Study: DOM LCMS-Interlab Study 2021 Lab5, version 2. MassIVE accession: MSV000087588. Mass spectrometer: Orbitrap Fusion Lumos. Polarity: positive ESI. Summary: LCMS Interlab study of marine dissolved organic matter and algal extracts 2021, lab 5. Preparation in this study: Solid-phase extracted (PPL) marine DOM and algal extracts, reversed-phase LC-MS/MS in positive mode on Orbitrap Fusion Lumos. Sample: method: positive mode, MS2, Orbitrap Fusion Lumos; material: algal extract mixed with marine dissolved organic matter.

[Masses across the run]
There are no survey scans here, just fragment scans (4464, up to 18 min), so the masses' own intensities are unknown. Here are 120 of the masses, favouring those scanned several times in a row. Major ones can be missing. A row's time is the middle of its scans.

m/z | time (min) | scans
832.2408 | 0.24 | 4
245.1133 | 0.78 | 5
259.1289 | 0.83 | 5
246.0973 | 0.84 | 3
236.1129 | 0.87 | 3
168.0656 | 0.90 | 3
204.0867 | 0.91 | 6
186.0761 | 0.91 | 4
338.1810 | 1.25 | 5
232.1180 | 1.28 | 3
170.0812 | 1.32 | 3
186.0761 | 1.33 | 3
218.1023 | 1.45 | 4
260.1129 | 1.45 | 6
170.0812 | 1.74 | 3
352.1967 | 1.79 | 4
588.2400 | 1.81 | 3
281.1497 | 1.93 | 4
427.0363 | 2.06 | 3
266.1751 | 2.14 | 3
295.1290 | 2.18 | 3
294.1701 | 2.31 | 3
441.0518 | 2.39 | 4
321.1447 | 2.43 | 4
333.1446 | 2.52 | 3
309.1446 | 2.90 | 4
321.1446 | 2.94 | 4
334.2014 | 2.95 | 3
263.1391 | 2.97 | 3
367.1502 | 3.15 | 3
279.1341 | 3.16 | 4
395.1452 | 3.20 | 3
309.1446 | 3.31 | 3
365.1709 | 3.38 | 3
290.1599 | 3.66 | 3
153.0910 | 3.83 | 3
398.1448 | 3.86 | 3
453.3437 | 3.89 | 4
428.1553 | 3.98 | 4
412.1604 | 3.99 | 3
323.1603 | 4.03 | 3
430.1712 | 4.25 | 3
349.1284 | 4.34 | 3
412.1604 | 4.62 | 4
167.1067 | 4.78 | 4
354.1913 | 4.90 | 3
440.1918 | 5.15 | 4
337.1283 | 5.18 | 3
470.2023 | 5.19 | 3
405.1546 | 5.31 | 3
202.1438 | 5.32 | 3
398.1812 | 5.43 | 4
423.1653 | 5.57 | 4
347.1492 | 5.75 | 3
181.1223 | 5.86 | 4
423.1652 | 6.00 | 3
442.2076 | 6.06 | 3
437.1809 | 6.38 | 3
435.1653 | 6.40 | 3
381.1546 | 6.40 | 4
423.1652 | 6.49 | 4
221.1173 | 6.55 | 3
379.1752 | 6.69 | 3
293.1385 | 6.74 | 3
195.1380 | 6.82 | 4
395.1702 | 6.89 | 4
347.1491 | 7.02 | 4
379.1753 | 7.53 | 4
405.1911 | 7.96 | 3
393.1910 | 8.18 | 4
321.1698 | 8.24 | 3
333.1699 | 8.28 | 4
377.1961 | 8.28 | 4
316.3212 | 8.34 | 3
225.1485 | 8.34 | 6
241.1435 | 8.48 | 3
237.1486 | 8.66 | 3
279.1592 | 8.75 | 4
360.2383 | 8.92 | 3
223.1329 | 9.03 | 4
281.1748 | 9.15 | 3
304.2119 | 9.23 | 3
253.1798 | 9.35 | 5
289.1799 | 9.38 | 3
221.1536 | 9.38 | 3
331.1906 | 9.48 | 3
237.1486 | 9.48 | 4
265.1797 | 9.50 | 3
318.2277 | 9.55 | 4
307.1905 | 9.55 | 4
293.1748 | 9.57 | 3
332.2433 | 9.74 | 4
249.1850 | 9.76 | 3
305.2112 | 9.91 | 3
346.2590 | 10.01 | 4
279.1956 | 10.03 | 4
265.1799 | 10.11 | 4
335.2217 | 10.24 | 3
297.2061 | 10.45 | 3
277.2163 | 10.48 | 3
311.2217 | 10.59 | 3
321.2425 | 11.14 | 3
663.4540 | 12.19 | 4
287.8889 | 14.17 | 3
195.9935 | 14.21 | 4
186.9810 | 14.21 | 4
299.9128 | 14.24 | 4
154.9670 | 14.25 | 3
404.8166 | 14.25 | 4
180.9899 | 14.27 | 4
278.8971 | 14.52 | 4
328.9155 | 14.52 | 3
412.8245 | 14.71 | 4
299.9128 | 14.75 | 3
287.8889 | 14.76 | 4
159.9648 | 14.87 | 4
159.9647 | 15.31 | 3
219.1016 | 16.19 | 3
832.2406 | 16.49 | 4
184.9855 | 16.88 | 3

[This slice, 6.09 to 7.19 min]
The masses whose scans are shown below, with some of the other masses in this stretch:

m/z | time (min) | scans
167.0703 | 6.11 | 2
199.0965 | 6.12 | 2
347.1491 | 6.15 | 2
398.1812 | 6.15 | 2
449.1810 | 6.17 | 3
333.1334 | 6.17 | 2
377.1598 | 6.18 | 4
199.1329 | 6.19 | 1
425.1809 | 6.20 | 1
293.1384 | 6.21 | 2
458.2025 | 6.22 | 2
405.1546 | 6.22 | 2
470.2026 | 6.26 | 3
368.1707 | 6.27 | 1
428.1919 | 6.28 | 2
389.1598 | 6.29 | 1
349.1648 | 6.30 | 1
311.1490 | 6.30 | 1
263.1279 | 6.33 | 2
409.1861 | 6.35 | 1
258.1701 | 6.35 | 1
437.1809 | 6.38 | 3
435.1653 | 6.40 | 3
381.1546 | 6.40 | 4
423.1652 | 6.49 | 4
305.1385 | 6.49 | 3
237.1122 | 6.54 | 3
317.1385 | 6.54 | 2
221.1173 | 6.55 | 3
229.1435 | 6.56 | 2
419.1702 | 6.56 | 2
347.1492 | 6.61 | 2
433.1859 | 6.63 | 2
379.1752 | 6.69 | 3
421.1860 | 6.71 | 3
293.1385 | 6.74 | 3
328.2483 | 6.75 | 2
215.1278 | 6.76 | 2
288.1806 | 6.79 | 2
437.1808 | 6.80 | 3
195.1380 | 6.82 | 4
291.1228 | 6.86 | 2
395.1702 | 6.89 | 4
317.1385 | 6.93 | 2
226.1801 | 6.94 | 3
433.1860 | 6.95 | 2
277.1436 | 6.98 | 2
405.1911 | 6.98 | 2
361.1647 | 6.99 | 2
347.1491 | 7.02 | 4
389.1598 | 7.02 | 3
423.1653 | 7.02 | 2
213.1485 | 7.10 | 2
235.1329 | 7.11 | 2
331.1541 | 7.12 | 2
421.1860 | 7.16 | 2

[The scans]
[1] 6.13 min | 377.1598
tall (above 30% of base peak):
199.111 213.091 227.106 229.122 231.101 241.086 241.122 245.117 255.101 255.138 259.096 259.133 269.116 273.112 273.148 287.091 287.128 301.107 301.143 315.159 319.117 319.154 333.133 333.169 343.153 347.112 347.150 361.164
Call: Ion formula C20H25O7+; adduct and structure open.
Assigned peaks:
- 347.112 C18H19O7+
- 333.169 C19H25O5+
- 333.133 C18H21O6+
- 319.154 C18H23O5+
- 319.117 C17H19O6+
- 315.159 C19H23O4+
- 301.143 C18H21O4+
- 301.107 C17H17O5+
- 287.128 C17H19O4+
- 287.091 C16H15O5+
- 273.148 C17H21O3+
- 273.112 C16H17O4+
- 269.116 C17H17O3+
- 259.133 C16H19O3+
- 259.096 C15H15O4+
- 255.138 C17H19O2+
- 255.101 C16H15O3+
- 245.117 C15H17O3+
- 241.122 C16H17O2+
- 241.086 C15H13O3+
- 231.101 C14H15O3+
- 229.122 C15H17O2+
- 227.106 C15H15O2+
- 213.091 C14H13O2+
- 199.111 C14H15O+

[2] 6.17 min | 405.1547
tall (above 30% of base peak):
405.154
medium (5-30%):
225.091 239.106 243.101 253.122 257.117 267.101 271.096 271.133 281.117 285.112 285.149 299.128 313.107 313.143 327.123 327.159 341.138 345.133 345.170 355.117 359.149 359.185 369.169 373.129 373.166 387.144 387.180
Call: Ion formula C21H25O8+; adduct and structure open.
Assigned peaks:
- 405.154 precursor
- 387.144 C21H23O7+
- 359.149 C20H23O6+
- 355.117 C20H19O6+
- 345.133 C19H21O6+
- 341.138 C20H21O5+
- 327.159 C20H23O4+
- 327.123 C19H19O5+
- 313.143 C19H21O4+
- 313.107 C18H17O5+
- 299.128 C18H19O4+
- 285.149 C18H21O3+
- 285.112 C17H17O4+
- 281.117 C18H17O3+
- 271.133 C17H19O3+
- 271.096 C16H15O4+
- 267.101 C17H15O3+
- 257.117 C16H17O3+
- 253.122 C17H17O2+
- 243.101 C15H15O3+
- 239.106 C16H15O2+
- 225.091 C15H13O2+

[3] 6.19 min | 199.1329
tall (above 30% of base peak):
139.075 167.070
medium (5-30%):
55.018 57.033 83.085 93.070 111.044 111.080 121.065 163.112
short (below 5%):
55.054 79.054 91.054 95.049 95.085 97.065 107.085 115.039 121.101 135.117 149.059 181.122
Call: Likely formula C11H18O3 ([M+H]+, ion C11H19O3+).
Assigned peaks:
- 163.112 C11H15O+
- 139.075 C8H11O2+
- 121.065 C8H9O+
- 115.039 C5H7O3+
- 111.080 C7H11O+
- 111.044 C6H7O2+
- 93.070 C7H9+
- 83.085 C6H11+
- 79.054 C6H7+
- 57.033 C3H5O+
- 55.018 C3H3O+

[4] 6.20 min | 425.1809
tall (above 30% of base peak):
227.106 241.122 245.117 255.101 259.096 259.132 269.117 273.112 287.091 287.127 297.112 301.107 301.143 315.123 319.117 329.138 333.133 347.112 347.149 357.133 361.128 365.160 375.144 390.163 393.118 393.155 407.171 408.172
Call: Likely formula C21H28O9 ([M+H]+, ion C21H29O9+).
Assigned peaks:
- 375.144 C20H23O7+
- 361.128 C19H21O7+
- 357.133 C20H21O6+
- 347.149 C19H23O6+
- 347.112 C18H19O7+
- 333.133 C18H21O6+
- 329.138 C19H21O5+
- 319.117 C17H19O6+
- 315.123 C18H19O5+
- 301.143 C18H21O4+
- 297.112 C18H17O4+
- 287.127 C17H19O4+
- 273.112 C16H17O4+
- 259.132 C16H19O3+
- 259.096 C15H15O4+
- 245.117 C15H17O3+
- 241.122 C16H17O2+
- 227.106 C15H15O2+

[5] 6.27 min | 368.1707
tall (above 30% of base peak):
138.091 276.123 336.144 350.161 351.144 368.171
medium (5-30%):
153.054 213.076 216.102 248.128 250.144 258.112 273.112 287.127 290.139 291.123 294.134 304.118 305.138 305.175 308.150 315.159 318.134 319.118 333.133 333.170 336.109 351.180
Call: Ion formula C18H26NO7+; adduct and structure open.
Assigned peaks:
- 368.171 precursor
- 351.144 C18H23O7+
- 336.144 C17H22NO6+
- 333.133 C18H21O6+
- 319.118 C17H19O6+
- 318.134 C17H20NO5+
- 305.138 C17H21O5+
- 304.118 C16H18NO5+
- 291.123 C16H19O5+
- 290.139 C16H20NO4+
- 287.127 C17H19O4+
- 276.123 C15H18NO4+
- 273.112 C16H17O4+
- 258.112 C15H16NO3+
- 250.144 C14H20NO3+
- 248.128 C14H18NO3+
- 216.102 C13H14NO2+
- 213.076 C10H13O5+
- 153.054 C8H9O3+
- 138.091 C8H12NO+

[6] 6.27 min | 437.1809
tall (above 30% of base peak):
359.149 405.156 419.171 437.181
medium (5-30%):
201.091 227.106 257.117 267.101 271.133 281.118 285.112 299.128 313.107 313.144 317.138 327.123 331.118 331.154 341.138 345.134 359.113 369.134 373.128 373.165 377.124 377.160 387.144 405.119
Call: Likely formula C22H28O9 ([M+H]+, ion C22H29O9+).
Assigned peaks:
- 437.181 precursor
- 387.144 C21H23O7+
- 373.165 C21H25O6+
- 373.128 C20H21O7+
- 369.134 C21H21O6+
- 359.149 C20H23O6+
- 359.113 C19H19O7+
- 345.134 C19H21O6+
- 341.138 C20H21O5+
- 331.154 C19H23O5+
- 331.118 C18H19O6+
- 327.123 C19H19O5+
- 317.138 C18H21O5+
- 313.144 C19H21O4+
- 299.128 C18H19O4+
- 285.112 C17H17O4+
- 271.133 C17H19O3+
- 257.117 C16H17O3+
- 227.106 C15H15O2+
- 201.091 C13H13O2+

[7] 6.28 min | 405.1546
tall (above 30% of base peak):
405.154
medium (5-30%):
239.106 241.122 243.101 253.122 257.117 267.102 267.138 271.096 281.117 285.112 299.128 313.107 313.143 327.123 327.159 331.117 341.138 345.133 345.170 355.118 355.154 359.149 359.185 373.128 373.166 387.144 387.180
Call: Ion formula C21H25O8+; adduct and structure open.
Assigned peaks:
- 405.154 precursor
- 387.144 C21H23O7+
- 373.128 C20H21O7+
- 359.149 C20H23O6+
- 355.118 C20H19O6+
- 345.133 C19H21O6+
- 341.138 C20H21O5+
- 331.117 C18H19O6+
- 327.159 C20H23O4+
- 327.123 C19H19O5+
- 313.143 C19H21O4+
- 313.107 C18H17O5+
- 299.128 C18H19O4+
- 285.112 C17H17O4+
- 281.117 C18H17O3+
- 271.096 C16H15O4+
- 267.138 C18H19O2+
- 267.102 C17H15O3+
- 257.117 C16H17O3+
- 253.122 C17H17O2+
- 243.101 C15H15O3+
- 241.122 C16H17O2+
- 239.106 C16H15O2+

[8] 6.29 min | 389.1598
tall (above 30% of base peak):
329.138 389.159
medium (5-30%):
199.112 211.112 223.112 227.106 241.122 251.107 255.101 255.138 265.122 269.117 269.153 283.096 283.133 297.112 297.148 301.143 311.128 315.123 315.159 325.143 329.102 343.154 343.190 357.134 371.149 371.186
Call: Ion formula C21H25O7+; adduct and structure open.
Assigned peaks:
- 389.159 precursor
- 371.149 C21H23O6+
- 343.154 C20H23O5+
- 329.138 C19H21O5+
- 329.102 C18H17O6+
- 325.143 C20H21O4+
- 315.159 C19H23O4+
- 315.123 C18H19O5+
- 311.128 C19H19O4+
- 301.143 C18H21O4+
- 297.148 C19H21O3+
- 297.112 C18H17O4+
- 283.133 C18H19O3+
- 283.096 C17H15O4+
- 269.153 C18H21O2+
- 269.117 C17H17O3+
- 265.122 C18H17O2+
- 255.138 C17H19O2+
- 255.101 C16H15O3+
- 251.107 C17H15O2+
- 241.122 C16H17O2+
- 227.106 C15H15O2+
- 223.112 C16H15O+
- 211.112 C15H15O+
- 199.112 C14H15O+

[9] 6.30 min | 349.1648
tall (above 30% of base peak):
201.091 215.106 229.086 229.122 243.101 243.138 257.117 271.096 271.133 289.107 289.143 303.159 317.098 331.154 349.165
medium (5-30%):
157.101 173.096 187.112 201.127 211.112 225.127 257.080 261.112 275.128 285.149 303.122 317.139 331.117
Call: Ion formula C19H25O6+; adduct and structure open.
Assigned peaks:
- 349.165 precursor
- 331.154 C19H23O5+
- 317.139 C18H21O5+
- 303.159 C18H23O4+
- 303.122 C17H19O5+
- 289.143 C17H21O4+
- 289.107 C16H17O5+
- 285.149 C18H21O3+
- 275.128 C16H19O4+
- 271.133 C17H19O3+
- 271.096 C16H15O4+
- 261.112 C15H17O4+
- 257.117 C16H17O3+
- 243.138 C16H19O2+
- 243.101 C15H15O3+
- 229.122 C15H17O2+
- 229.086 C14H13O3+
- 225.127 C16H17O+
- 215.106 C14H15O2+
- 211.112 C15H15O+
- 201.127 C14H17O+
- 201.091 C13H13O2+
- 187.112 C13H15O+
- 173.096 C12H13O+
- 157.101 C12H13+

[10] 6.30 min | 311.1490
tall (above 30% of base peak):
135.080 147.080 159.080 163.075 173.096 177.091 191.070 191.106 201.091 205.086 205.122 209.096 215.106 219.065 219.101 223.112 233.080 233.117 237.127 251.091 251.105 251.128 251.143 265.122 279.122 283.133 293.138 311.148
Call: Likely formula C16H22O6 ([M+H]+, ion C16H23O6+).
Assigned peaks:
- 311.148 precursor
- 293.138 C16H21O5+
- 279.122 C15H19O5+
- 251.128 C14H19O4+
- 251.091 C13H15O5+
- 233.117 C14H17O3+
- 233.080 C13H13O4+
- 219.101 C13H15O3+
- 215.106 C14H15O2+
- 209.096 C15H13O+
- 205.122 C13H17O2+
- 205.086 C12H13O3+
- 201.091 C13H13O2+
- 191.106 C12H15O2+
- 191.070 C11H11O3+
- 177.091 C11H13O2+
- 173.096 C12H13O+
- 163.075 C10H11O2+
- 159.080 C11H11O+
- 147.080 C10H11O+
- 135.080 C9H11O+

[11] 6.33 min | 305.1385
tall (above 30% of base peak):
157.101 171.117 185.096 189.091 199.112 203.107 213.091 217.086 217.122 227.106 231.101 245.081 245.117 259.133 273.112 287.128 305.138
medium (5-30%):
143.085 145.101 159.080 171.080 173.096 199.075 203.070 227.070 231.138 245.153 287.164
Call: Ion formula C17H21O5+; adduct and structure open.
Assigned peaks:
- 305.138 precursor
- 287.128 C17H19O4+
- 273.112 C16H17O4+
- 259.133 C16H19O3+
- 245.117 C15H17O3+
- 245.081 C14H13O4+
- 231.138 C15H19O2+
- 231.101 C14H15O3+
- 227.106 C15H15O2+
- 227.070 C14H11O3+
- 217.122 C14H17O2+
- 217.086 C13H13O3+
- 213.091 C14H13O2+
- 203.107 C13H15O2+
- 203.070 C12H11O3+
- 199.112 C14H15O+
- 199.075 C13H11O2+
- 189.091 C12H13O2+
- 185.096 C13H13O+
- 173.096 C12H13O+
- 171.117 C13H15+
- 171.080 C12H11O+
- 159.080 C11H11O+
- 157.101 C12H13+
- 145.101 C11H13+
- 143.085 C11H11+

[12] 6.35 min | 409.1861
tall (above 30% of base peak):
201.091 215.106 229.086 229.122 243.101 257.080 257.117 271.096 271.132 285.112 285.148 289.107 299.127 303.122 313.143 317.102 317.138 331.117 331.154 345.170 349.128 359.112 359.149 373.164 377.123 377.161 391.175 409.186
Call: Likely formula C21H28O8 ([M+H]+, ion C21H29O8+).
Assigned peaks:
- 409.186 precursor
- 391.175 C21H27O7+
- 373.164 C21H25O6+
- 359.149 C20H23O6+
- 349.128 C18H21O7+
- 345.170 C20H25O5+
- 331.154 C19H23O5+
- 331.117 C18H19O6+
- 317.138 C18H21O5+
- 313.143 C19H21O4+
- 303.122 C17H19O5+
- 299.127 C18H19O4+
- 289.107 C16H17O5+
- 285.148 C18H21O3+
- 271.132 C17H19O3+
- 257.117 C16H17O3+
- 243.101 C15H15O3+
- 229.122 C15H17O2+
- 229.086 C14H13O3+
- 215.106 C14H15O2+
- 201.091 C13H13O2+

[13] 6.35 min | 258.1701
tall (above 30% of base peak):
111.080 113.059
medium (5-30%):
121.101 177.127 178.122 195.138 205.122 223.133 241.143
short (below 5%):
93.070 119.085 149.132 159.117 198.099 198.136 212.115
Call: Ion formula C13H24NO4+; adduct and structure open.
Assigned peaks:
- 241.143 C13H21O4+
- 223.133 C13H19O3+
- 205.122 C13H17O2+
- 195.138 C12H19O2+
- 178.122 C11H16NO+
- 177.127 C12H17O+
- 121.101 C9H13+
- 113.059 C6H9O2+
- 111.080 C7H11O+

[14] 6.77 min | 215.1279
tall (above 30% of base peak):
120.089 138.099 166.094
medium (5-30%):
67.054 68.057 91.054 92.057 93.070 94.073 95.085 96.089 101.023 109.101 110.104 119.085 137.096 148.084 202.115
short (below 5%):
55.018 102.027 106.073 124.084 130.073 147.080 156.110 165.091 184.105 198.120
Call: Likely formula C11H18O4 ([M+H]+, ion C11H19O4+). Some main peaks are unassigned, so the spectrum may be mixed.

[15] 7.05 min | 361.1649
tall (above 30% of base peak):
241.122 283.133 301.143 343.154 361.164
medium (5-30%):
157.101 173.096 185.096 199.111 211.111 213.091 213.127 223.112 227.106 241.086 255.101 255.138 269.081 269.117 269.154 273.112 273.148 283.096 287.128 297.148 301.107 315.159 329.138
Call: Ion formula C20H25O6+; adduct and structure open. May be an in-source fragment.
Assigned peaks:
- 361.164 precursor
- 343.154 C20H23O5+
- 329.138 C19H21O5+
- 315.159 C19H23O4+
- 301.143 C18H21O4+
- 301.107 C17H17O5+
- 297.148 C19H21O3+
- 287.128 C17H19O4+
- 283.133 C18H19O3+
- 283.096 C17H15O4+
- 273.148 C17H21O3+
- 273.112 C16H17O4+
- 269.154 C18H21O2+
- 269.117 C17H17O3+
- 255.138 C17H19O2+
- 255.101 C16H15O3+
- 241.122 C16H17O2+
- 241.086 C15H13O3+
- 227.106 C15H15O2+
- 223.112 C16H15O+
- 213.127 C15H17O+
- 213.091 C14H13O2+
- 211.111 C15H15O+
- 199.111 C14H15O+
- 185.096 C13H13O+
- 173.096 C12H13O+
- 157.101 C12H13+

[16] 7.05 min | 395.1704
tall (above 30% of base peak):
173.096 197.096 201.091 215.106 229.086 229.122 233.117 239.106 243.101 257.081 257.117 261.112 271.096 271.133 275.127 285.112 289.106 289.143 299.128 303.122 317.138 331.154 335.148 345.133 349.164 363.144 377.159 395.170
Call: Likely formula C20H26O8 ([M+H]+, ion C20H27O8+).
Assigned peaks:
- 395.170 precursor
- 377.159 C20H25O7+
- 363.144 C19H23O7+
- 349.164 C19H25O6+
- 345.133 C19H21O6+
- 335.148 C18H23O6+
- 331.154 C19H23O5+
- 317.138 C18H21O5+
- 303.122 C17H19O5+
- 299.128 C18H19O4+
- 289.143 C17H21O4+
- 289.106 C16H17O5+
- 285.112 C17H17O4+
- 275.127 C16H19O4+
- 271.133 C17H19O3+
- 261.112 C15H17O4+
- 257.117 C16H17O3+
- 243.101 C15H15O3+
- 233.117 C14H17O3+
- 229.122 C15H17O2+
- 229.086 C14H13O3+
- 215.106 C14H15O2+
- 201.091 C13H13O2+
- 197.096 C14H13O+
- 173.096 C12H13O+

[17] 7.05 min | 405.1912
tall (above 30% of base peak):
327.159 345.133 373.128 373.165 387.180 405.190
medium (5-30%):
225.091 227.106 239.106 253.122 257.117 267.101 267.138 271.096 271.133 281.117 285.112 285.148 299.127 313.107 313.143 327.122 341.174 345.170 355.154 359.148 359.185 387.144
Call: Ion formula C22H29O7+; adduct and structure open.
Assigned peaks:
- 405.190 precursor
- 387.180 C22H27O6+
- 373.165 C21H25O6+
- 359.185 C21H27O5+
- 359.148 C20H23O6+
- 355.154 C21H23O5+
- 345.170 C20H25O5+
- 345.133 C19H21O6+
- 341.174 C21H25O4+
- 327.159 C20H23O4+
- 327.122 C19H19O5+
- 313.143 C19H21O4+
- 299.127 C18H19O4+
- 285.148 C18H21O3+
- 285.112 C17H17O4+
- 271.133 C17H19O3+
- 271.096 C16H15O4+
- 267.138 C18H19O2+
- 257.117 C16H17O3+
- 253.122 C17H17O2+
- 239.106 C16H15O2+
- 227.106 C15H15O2+
- 225.091 C15H13O2+

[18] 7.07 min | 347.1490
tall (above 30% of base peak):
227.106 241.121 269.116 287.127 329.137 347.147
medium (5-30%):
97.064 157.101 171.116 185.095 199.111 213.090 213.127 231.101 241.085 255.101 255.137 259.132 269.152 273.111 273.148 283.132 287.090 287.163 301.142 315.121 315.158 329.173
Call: Ion formula C19H23O6+; adduct and structure open.
Assigned peaks:
- 347.147 precursor
- 329.137 C19H21O5+
- 315.121 C18H19O5+
- 301.142 C18H21O4+
- 287.127 C17H19O4+
- 287.090 C16H15O5+
- 283.132 C18H19O3+
- 273.148 C17H21O3+
- 273.111 C16H17O4+
- 269.152 C18H21O2+
- 269.116 C17H17O3+
- 259.132 C16H19O3+
- 255.137 C17H19O2+
- 255.101 C16H15O3+
- 241.121 C16H17O2+
- 241.085 C15H13O3+
- 231.101 C14H15O3+
- 227.106 C15H15O2+
- 213.127 C15H17O+
- 213.090 C14H13O2+
- 199.111 C14H15O+
- 185.095 C13H13O+
- 171.116 C13H15+
- 157.101 C12H13+
- 97.064 C6H9O+

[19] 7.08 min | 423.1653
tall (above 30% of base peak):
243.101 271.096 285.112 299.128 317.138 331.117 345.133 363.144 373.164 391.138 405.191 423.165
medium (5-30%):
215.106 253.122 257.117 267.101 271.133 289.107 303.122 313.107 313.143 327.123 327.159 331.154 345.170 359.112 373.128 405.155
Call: Likely formula C21H26O9 ([M+H]+, ion C21H27O9+).
Assigned peaks:
- 423.165 precursor
- 405.155 C21H25O8+
- 391.138 C20H23O8+
- 373.128 C20H21O7+
- 363.144 C19H23O7+
- 359.112 C19H19O7+
- 345.170 C20H25O5+
- 345.133 C19H21O6+
- 331.154 C19H23O5+
- 331.117 C18H19O6+
- 327.159 C20H23O4+
- 327.123 C19H19O5+
- 317.138 C18H21O5+
- 313.143 C19H21O4+
- 313.107 C18H17O5+
- 303.122 C17H19O5+
- 299.128 C18H19O4+
- 289.107 C16H17O5+
- 285.112 C17H17O4+
- 271.133 C17H19O3+
- 271.096 C16H15O4+
- 257.117 C16H17O3+
- 253.122 C17H17O2+
- 243.101 C15H15O3+
- 215.106 C14H15O2+

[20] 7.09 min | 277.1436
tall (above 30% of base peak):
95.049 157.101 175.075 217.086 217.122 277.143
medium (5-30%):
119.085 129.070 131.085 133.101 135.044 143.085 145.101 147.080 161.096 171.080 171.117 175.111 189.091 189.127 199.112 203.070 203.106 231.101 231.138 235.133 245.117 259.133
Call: Ion formula C16H21O4+; adduct and structure open.
Assigned peaks:
- 277.143 precursor
- 259.133 C16H19O3+
- 245.117 C15H17O3+
- 235.133 C14H19O3+
- 231.138 C15H19O2+
- 231.101 C14H15O3+
- 217.122 C14H17O2+
- 217.086 C13H13O3+
- 203.106 C13H15O2+
- 203.070 C12H11O3+
- 199.112 C14H15O+
- 189.127 C13H17O+
- 189.091 C12H13O2+
- 175.111 C12H15O+
- 175.075 C11H11O2+
- 171.117 C13H15+
- 171.080 C12H11O+
- 161.096 C11H13O+
- 157.101 C12H13+
- 147.080 C10H11O+
- 145.101 C11H13+
- 143.085 C11H11+
- 135.044 C8H7O2+
- 133.101 C10H13+
- 131.085 C10H11+
- 129.070 C10H9+
- 119.085 C9H11+
- 95.049 C6H7O+

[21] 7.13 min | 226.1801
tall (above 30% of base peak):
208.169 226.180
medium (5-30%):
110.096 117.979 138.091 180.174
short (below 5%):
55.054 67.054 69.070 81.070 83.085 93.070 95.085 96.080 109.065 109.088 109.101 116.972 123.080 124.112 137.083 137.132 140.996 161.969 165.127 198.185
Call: Likely formula C13H23NO2 ([M+H]+, ion C13H24NO2+).
Assigned peaks:
- 226.180 precursor
- 208.169 C13H22NO+
- 198.185 C12H24NO+
- 180.174 C12H22N+
- 138.091 C8H12NO+
- 137.132 C10H17+
- 110.096 C7H12N+
- 95.085 C7H11+
- 83.085 C6H11+
- 81.070 C6H9+
- 69.070 C5H9+
- 55.054 C4H7+

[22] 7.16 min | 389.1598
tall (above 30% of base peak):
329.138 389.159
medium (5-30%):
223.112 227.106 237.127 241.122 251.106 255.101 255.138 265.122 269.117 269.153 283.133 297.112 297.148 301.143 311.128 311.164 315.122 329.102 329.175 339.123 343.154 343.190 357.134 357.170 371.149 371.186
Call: Ion formula C21H25O7+; adduct and structure open.
Assigned peaks:
- 389.159 precursor
- 371.149 C21H23O6+
- 357.134 C20H21O6+
- 343.154 C20H23O5+
- 339.123 C20H19O5+
- 329.138 C19H21O5+
- 329.102 C18H17O6+
- 315.122 C18H19O5+
- 311.164 C20H23O3+
- 311.128 C19H19O4+
- 301.143 C18H21O4+
- 297.148 C19H21O3+
- 297.112 C18H17O4+
- 283.133 C18H19O3+
- 269.153 C18H21O2+
- 269.117 C17H17O3+
- 265.122 C18H17O2+
- 255.138 C17H19O2+
- 255.101 C16H15O3+
- 251.106 C17H15O2+
- 241.122 C16H17O2+
- 237.127 C17H17O+
- 227.106 C15H15O2+
- 223.112 C16H15O+

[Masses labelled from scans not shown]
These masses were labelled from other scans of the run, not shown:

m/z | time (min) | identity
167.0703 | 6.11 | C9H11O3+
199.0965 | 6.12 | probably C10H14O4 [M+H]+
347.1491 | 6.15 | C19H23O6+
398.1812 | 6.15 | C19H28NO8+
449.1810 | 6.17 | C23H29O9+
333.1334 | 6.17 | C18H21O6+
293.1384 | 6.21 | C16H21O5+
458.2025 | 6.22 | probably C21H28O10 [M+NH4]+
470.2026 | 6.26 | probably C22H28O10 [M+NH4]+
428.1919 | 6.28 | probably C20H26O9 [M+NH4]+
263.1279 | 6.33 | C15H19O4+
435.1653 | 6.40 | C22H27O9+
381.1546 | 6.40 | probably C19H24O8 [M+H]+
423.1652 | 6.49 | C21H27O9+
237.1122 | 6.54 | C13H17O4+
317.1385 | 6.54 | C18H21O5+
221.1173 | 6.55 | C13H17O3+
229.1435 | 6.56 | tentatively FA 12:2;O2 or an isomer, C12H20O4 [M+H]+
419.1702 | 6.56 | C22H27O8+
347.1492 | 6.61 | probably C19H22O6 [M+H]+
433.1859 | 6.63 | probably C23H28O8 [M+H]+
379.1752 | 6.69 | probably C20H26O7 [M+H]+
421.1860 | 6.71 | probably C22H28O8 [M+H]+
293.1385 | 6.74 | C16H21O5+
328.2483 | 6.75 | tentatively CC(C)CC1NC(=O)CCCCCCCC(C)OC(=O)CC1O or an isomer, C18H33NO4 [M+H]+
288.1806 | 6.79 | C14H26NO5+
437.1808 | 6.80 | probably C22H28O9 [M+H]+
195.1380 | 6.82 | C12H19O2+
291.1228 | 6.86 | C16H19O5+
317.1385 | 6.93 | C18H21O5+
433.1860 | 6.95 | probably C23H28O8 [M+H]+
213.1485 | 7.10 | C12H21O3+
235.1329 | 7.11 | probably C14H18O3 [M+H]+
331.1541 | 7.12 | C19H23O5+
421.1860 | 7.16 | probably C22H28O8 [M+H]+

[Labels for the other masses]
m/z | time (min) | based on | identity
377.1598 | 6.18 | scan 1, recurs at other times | C20H25O7+ (perhaps background, or a peak's tail)
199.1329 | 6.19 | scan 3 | probably C11H18O3 [M+H]+
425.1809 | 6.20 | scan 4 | probably C21H28O9 [M+H]+
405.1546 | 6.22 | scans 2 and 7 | C21H25O8+
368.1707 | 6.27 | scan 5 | C18H26NO7+
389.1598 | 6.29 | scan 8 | C21H25O7+
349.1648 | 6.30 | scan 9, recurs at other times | C19H25O6+ (perhaps background, or a peak's tail)
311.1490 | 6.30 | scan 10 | probably C16H22O6 [M+H]+
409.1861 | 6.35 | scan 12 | probably C21H28O8 [M+H]+
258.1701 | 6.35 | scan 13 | C13H24NO4+
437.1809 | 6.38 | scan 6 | probably C22H28O9 [M+H]+
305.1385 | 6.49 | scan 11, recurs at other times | C17H21O5+ (perhaps background, or a peak's tail)
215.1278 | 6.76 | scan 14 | probably C11H18O4 [M+H]+ (the spectrum may be mixed)
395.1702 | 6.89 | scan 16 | probably C20H26O8 [M+H]+
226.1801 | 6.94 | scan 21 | probably C13H23NO2 [M+H]+
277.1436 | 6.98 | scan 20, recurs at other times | C16H21O4+ (perhaps background, or a peak's tail)
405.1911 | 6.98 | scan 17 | C22H29O7+
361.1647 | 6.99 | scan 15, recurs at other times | C20H25O6+ (perhaps background, or a peak's tail)
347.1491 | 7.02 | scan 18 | C19H23O6+
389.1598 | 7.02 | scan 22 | C21H25O7+
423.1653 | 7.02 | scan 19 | probably C21H26O9 [M+H]+